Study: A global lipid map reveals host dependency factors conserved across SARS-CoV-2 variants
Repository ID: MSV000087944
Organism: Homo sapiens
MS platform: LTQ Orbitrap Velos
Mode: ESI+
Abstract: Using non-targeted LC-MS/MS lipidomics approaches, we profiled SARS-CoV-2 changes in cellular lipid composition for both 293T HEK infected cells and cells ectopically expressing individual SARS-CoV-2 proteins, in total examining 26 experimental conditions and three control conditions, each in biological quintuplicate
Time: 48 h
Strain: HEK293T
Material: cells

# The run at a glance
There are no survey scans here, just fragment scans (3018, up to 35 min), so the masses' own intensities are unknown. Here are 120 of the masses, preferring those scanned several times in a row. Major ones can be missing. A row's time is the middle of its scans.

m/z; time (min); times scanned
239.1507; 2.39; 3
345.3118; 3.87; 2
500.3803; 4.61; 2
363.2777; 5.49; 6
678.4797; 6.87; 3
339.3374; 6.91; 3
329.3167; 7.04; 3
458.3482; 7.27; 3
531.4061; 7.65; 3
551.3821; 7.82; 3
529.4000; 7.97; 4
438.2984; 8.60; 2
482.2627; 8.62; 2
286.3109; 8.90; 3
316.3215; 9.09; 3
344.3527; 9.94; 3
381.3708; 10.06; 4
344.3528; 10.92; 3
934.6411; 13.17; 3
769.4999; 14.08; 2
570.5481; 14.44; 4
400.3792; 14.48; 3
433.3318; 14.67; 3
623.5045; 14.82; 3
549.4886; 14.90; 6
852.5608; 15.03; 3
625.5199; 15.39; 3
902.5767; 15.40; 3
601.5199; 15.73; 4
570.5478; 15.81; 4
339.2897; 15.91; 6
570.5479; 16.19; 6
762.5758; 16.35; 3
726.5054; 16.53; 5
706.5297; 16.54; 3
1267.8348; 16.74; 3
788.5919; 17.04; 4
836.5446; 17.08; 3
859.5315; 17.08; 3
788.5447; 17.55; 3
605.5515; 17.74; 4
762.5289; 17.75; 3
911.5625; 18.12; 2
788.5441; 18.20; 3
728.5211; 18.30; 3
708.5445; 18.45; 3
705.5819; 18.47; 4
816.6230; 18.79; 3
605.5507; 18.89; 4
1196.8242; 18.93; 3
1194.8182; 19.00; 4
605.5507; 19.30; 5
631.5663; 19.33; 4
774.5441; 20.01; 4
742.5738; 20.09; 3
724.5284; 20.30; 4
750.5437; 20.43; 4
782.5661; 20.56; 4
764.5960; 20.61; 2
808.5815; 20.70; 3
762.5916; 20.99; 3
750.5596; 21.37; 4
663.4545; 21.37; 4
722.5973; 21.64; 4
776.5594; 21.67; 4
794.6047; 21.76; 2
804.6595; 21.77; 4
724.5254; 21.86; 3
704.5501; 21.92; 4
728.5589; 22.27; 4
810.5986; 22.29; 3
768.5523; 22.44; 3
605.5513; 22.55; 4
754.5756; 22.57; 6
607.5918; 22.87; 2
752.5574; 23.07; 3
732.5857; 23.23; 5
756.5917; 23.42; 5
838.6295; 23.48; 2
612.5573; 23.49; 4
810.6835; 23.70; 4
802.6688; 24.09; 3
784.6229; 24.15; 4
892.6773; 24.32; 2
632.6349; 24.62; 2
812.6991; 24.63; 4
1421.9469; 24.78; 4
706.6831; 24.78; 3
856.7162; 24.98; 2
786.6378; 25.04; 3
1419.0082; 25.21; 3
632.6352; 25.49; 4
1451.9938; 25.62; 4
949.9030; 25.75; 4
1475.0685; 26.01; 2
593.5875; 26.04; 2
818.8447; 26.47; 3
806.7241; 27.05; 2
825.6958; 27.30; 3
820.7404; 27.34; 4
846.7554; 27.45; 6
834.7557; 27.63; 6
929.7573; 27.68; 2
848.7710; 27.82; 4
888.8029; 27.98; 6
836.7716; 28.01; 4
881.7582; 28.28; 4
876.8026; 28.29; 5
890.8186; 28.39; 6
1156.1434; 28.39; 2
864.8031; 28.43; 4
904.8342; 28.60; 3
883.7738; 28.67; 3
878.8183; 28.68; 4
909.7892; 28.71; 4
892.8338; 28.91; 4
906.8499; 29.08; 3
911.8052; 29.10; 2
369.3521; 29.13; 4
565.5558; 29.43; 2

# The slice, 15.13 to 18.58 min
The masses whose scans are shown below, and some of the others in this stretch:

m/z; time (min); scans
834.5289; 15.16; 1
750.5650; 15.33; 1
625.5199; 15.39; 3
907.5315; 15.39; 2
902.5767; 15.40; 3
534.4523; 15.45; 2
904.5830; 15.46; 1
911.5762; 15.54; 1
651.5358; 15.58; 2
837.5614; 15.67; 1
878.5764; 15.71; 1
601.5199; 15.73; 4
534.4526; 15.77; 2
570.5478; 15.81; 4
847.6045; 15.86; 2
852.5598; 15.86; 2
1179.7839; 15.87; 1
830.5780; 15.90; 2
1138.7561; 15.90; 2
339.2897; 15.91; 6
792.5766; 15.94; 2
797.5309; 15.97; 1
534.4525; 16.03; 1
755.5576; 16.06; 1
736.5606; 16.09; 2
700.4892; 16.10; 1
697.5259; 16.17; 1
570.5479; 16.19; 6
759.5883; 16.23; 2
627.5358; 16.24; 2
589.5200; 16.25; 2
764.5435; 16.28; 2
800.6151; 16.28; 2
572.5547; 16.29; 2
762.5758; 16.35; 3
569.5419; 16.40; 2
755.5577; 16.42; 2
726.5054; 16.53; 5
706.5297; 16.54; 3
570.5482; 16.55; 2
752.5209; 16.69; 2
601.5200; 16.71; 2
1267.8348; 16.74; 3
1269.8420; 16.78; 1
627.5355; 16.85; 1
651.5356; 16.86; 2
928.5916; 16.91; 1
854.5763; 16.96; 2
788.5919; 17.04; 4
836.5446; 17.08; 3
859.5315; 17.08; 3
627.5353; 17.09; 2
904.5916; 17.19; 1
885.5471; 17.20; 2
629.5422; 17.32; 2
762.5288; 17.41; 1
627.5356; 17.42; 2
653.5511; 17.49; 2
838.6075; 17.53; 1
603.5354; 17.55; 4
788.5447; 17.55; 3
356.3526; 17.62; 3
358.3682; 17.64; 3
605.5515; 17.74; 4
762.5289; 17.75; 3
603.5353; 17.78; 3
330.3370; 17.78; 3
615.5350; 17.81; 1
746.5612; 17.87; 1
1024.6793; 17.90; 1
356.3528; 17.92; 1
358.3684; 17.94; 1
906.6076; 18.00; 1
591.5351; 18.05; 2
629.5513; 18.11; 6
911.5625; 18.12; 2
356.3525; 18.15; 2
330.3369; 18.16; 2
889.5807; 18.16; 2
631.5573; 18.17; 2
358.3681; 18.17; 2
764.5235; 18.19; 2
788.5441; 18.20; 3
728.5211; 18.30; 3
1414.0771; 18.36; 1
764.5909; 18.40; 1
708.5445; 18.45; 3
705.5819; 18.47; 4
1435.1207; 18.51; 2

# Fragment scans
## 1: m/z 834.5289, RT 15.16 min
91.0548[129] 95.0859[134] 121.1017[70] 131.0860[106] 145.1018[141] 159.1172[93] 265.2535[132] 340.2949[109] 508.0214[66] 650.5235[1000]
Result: Assigned ions: 265.2535 C18H33O+, 159.1172 C12H15+, 145.1018 C11H13+, 131.0860 C10H11+, 95.0859 C7H11+, 91.0548 C7H7+. Tentative composition C46H77NO10P+.

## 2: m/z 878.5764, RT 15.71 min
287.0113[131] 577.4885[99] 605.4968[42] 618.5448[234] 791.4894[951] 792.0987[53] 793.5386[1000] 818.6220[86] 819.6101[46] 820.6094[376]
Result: Tentative composition C45H85NO13P+. A better scan would help confirm this.

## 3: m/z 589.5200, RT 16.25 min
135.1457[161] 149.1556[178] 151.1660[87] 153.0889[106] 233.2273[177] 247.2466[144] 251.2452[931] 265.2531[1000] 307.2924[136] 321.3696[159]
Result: Fragments: 265.2531 C18H33O+, 233.2273 C17H29+. Tentative composition C38H69O4+. Much of the strong signal is not assigned to this ion.

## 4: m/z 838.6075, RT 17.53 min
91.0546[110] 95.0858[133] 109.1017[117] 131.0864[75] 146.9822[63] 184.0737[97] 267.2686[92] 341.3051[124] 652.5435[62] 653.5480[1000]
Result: Small ions: 109.1017 C8H13+, 95.0858 C7H11+, 91.0546 C7H7+.

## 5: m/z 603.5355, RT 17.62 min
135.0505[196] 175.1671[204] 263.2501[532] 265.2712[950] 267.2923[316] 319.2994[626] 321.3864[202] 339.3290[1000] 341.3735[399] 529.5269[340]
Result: Tentative composition C39H71O4+. Much of the strong signal is not assigned to this ion.

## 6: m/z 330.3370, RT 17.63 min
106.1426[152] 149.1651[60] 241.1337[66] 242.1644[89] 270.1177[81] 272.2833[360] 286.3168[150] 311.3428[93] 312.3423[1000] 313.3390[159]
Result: Tentative composition C20H44NO2+. A better scan would help confirm this. Much of the strong signal is not assigned to this ion.

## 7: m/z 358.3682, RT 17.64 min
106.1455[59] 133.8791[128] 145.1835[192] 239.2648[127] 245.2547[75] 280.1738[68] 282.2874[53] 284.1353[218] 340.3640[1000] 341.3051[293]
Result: Tentative composition C22H48NO2+.

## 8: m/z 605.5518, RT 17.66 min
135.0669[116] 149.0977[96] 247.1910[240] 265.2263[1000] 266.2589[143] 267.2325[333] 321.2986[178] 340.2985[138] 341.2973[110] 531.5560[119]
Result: Composition C39H73O4+; not identified further. A better scan would help confirm this. Much of the strong signal is not assigned to this ion.

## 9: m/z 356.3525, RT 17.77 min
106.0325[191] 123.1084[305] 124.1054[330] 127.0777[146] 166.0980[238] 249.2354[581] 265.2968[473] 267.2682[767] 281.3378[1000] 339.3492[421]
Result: Likely formula C22H45NO2 ([M+H]+, ion C22H46NO2+).

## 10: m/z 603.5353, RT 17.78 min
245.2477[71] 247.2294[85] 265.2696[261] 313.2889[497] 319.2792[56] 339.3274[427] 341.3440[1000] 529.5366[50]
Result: Fragments: 529.5366 C37H69O+, 339.3274 C22H43O2+, 313.2889 C23H37+, 245.2477 C15H33O2+. Tentative composition C39H71O4+.

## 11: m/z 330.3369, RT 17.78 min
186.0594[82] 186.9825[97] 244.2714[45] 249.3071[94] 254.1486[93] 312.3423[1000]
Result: Tentative composition C20H44NO2+. Much of the strong signal is not assigned to this ion.

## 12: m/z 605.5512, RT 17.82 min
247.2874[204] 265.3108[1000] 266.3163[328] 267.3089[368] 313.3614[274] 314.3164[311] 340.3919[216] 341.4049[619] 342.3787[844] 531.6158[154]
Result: Composition C39H73O4+; not identified further. A better scan would help confirm this. Much of the strong signal is not assigned to this ion.

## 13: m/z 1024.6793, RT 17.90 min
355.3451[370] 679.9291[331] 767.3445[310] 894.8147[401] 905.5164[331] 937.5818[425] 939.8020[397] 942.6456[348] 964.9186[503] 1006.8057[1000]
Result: Tentative composition C52H98NO18+. A better scan would help confirm this. Much of the strong signal is not assigned to this ion.

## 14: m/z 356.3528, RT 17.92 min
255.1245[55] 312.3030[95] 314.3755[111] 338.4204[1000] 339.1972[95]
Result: Composition C22H46NO2+; not identified further. Much of the strong signal is not assigned to this ion.

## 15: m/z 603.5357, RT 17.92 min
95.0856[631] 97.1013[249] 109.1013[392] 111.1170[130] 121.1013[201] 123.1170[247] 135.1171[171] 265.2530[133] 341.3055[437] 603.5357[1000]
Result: Likely formula C39H72O5 ([M+H-H2O]+, ion C39H71O4+). Estimated probability 0.90.

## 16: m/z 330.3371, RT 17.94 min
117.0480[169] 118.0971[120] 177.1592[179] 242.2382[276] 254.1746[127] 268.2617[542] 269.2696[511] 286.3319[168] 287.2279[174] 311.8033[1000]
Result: Tentative composition C20H44NO2+. Much of the strong signal is not assigned to this ion.

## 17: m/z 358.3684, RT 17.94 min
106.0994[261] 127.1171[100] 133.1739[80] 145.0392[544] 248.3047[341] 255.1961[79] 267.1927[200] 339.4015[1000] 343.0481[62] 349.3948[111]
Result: Tentative composition C22H48NO2+. Much of the strong signal is not assigned to this ion.

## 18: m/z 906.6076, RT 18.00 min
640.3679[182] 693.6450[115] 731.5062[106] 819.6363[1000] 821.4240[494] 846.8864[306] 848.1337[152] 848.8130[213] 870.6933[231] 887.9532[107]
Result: Tentative composition C47H89NO13P+. A better scan would help confirm this. Much of the strong signal is not assigned to this ion.

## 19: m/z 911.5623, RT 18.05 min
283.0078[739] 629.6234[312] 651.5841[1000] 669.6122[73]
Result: Likely formula C47H85O13P ([M+Na]+, ion C47H85NaO13P+). A better scan would help confirm this. Estimated probability 0.75.

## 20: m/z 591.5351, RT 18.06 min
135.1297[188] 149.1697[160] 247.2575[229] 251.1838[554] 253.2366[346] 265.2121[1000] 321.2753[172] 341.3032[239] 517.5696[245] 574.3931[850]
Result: Tentative composition C38H71O4+. Much of the strong signal is not assigned to this ion.

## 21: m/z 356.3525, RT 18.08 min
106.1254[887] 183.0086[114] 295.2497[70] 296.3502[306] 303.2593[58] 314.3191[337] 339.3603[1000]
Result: Tentative composition C22H46NO2+. Much of the strong signal is not assigned to this ion.

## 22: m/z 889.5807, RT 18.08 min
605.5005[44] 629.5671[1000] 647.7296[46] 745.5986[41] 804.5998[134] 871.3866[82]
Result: Elutes with scan 19, and together they fit one molecule, C47H85O13P, as [M+Na]+ there and [M+H]+ here. Tentatively the lipid PI 38:3 (C47H85O13P, [M+H]+). A better scan would help confirm this. Estimated probability 0.69.

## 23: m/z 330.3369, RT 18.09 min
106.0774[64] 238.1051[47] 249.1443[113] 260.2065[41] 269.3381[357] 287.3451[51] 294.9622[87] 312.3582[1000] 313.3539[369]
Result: Tentative composition C20H44NO2+. Much of the strong signal is not assigned to this ion.

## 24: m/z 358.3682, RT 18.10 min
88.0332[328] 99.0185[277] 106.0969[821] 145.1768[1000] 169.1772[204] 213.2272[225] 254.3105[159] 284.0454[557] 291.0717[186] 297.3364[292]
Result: Tentative composition C22H48NO2+. Much of the strong signal is not assigned to this ion.

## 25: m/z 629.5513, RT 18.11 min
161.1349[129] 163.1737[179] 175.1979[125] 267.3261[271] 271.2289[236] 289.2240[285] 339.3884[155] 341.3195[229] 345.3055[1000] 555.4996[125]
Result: Tentative composition C41H73O4+. Much of the strong signal is not assigned to this ion.

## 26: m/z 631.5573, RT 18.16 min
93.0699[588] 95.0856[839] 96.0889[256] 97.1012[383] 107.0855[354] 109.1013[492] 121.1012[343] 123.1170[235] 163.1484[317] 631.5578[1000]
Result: Ranked ion formulas (unconfirmed): C43H71N2O+, score 0.13. Small ions: 109.1013 C8H13+, 107.0855 C8H11+, 97.1012 C7H13+, 95.0856 C7H11+, 93.0699 C7H9+.

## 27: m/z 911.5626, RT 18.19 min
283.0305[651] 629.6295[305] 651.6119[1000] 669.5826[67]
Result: Elutes with scan 22, and together they fit one molecule, C47H85O13P, as [M+H]+ there and [M+Na]+ here. So this ion is probably C47H85NaO13P+.

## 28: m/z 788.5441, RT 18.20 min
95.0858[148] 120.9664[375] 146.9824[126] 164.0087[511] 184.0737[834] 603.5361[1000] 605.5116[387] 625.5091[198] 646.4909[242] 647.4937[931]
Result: Peaks explained: 603.5361 C39H71O4+, 184.0737 C5H15NO4P+. Likely formula C42H78NO10P ([M+H]+, ion C42H79NO10P+).

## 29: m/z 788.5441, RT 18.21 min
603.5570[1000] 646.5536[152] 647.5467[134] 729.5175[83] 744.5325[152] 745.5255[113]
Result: Likely formula C42H78NO10P ([M+H]+, ion C42H79NO10P+). A better scan would help confirm this. Estimated probability 0.83.

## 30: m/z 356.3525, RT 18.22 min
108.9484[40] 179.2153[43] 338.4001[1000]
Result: Composition C22H46NO2+; not identified further. Much of the strong signal is not assigned to this ion.

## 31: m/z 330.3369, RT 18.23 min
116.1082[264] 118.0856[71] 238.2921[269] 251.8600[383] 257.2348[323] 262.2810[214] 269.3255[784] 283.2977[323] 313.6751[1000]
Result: Tentative composition C20H44NO2+. Much of the strong signal is not assigned to this ion.

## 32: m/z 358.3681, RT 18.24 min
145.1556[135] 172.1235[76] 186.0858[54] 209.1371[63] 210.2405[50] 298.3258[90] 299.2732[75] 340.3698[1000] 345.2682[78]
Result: Tentative composition C22H48NO2+. Much of the strong signal is not assigned to this ion.

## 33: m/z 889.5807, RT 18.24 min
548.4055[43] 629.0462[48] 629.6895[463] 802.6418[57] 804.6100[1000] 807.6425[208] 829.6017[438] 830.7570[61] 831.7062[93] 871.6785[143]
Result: Comes out with scan 19, and together they fit one molecule, C47H85O13P, as [M+Na]+ there and [M+H]+ here. So this ion is probably C47H86O13P+.

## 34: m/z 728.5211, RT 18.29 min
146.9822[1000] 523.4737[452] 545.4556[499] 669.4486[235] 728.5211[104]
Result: Likely formula C38H76NO8P ([M+Na]+, ion C38H76NNaO8P+). Estimated probability 0.90.

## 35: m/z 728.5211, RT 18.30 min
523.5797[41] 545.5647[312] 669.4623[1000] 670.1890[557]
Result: Composition C38H76NNaO8P+; not identified further. A better scan would help confirm this. Much of the strong signal is not assigned to this ion.

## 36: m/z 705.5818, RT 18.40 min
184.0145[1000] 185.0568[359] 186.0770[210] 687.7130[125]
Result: Tentative composition C47H77O4+. A better scan would help confirm this.

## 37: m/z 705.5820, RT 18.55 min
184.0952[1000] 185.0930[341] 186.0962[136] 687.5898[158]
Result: Tentative composition C47H77O4+. A better scan would help confirm this. Much of the strong signal is not assigned to this ion.

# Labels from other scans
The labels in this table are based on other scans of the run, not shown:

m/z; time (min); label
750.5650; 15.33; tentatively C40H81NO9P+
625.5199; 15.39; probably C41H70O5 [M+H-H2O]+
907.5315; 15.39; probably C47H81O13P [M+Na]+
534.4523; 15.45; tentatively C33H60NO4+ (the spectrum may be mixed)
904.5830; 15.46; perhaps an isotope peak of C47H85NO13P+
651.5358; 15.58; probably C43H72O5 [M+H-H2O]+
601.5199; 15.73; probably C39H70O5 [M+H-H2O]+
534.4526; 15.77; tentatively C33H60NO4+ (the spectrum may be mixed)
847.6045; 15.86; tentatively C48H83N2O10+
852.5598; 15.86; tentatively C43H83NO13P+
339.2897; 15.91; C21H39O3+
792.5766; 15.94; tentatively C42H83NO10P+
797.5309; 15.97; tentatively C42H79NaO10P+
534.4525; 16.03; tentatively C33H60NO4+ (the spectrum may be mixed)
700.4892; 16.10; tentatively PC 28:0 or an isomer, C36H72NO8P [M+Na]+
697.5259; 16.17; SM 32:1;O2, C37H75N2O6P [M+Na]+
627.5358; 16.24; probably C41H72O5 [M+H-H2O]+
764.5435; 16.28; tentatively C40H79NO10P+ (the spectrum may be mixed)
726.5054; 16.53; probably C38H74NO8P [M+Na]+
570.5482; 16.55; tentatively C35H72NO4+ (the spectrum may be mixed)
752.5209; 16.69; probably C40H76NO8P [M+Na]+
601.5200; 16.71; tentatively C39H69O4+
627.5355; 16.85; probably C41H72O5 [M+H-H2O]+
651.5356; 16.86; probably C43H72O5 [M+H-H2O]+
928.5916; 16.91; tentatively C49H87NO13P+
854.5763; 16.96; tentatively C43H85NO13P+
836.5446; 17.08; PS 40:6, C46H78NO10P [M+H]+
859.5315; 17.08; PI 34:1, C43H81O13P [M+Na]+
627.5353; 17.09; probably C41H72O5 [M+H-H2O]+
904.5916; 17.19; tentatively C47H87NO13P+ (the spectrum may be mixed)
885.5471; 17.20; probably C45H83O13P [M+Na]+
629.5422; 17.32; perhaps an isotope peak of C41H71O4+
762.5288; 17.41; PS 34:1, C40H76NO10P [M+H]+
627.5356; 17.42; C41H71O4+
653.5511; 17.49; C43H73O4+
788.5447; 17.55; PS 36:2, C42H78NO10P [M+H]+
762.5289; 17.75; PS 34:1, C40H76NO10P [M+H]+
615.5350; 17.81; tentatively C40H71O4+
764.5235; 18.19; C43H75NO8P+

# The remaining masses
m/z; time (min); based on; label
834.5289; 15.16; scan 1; tentatively C46H77NO10P+
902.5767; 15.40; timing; probably [M+NH4]+ of the molecule that gives 907.5315 (C47H81O13P)
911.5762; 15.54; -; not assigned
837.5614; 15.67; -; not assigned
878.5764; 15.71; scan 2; tentatively C45H85NO13P+
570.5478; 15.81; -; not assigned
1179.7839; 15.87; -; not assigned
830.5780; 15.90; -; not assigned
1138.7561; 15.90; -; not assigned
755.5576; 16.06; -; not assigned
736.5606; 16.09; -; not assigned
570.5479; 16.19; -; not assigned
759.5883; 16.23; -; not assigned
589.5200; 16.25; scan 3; tentatively C38H69O4+ (the spectrum may be mixed)
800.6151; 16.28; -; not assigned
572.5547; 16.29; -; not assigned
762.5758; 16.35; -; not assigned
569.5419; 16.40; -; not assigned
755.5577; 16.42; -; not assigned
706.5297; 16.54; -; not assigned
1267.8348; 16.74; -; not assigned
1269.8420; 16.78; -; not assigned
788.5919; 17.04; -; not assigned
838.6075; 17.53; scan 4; not assigned
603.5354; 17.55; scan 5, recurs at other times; tentatively C39H71O4+ (the spectrum may be mixed) (perhaps background, or a peak's tail)
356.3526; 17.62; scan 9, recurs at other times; probably C22H45NO2 [M+H]+ (perhaps background, or a peak's tail)
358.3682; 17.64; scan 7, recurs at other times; tentatively C22H48NO2+ (perhaps background, or a peak's tail)
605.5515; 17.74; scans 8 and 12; probably C39H73O4+ (the spectrum may be mixed)
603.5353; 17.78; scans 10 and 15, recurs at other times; probably C39H72O5 [M+H-H2O]+ (perhaps background, or a peak's tail)
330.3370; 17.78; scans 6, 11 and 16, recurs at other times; tentatively C20H44NO2+ (the spectrum may be mixed) (perhaps background, or a peak's tail)
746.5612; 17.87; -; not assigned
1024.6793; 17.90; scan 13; tentatively C52H98NO18+ (the spectrum may be mixed)
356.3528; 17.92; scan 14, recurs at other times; probably C22H46NO2+ (the spectrum may be mixed) (perhaps background, or a peak's tail)
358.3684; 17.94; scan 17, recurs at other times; tentatively C22H48NO2+ (the spectrum may be mixed) (perhaps background, or a peak's tail)
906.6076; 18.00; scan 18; tentatively C47H89NO13P+ (the spectrum may be mixed)
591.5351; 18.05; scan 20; tentatively C38H71O4+ (the spectrum may be mixed)
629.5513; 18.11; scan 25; tentatively C41H73O4+ (the spectrum may be mixed)
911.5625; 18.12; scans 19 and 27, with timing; probably [M+Na]+ of the molecule that gives 889.5807 (tentatively PI 38:3)
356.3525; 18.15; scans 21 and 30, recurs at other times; tentatively C22H46NO2+ (the spectrum may be mixed) (perhaps background, or a peak's tail)
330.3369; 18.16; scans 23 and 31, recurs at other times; tentatively C20H44NO2+ (the spectrum may be mixed) (perhaps background, or a peak's tail)
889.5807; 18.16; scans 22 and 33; tentatively PI 38:3, C47H85O13P [M+H]+
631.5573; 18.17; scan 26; not assigned
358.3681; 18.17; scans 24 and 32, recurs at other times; tentatively C22H48NO2+ (the spectrum may be mixed) (perhaps background, or a peak's tail)
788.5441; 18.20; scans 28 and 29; probably C42H78NO10P [M+H]+
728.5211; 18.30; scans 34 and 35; probably C38H76NO8P [M+Na]+
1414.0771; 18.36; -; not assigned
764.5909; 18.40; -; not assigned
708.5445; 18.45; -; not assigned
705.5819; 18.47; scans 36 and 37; tentatively C47H77O4+
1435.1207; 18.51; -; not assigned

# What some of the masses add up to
- At 15.39 min, 2 masses probably come from one molecule, C47H81O13P: 907.5315 [M+Na]+ and 902.5767 [M+NH4]+.
- At 18.16 min, 2 masses probably come from one molecule, tentatively PI 38:3 (C47H85O13P): 889.5807 [M+H]+ and 911.5625 [M+Na]+.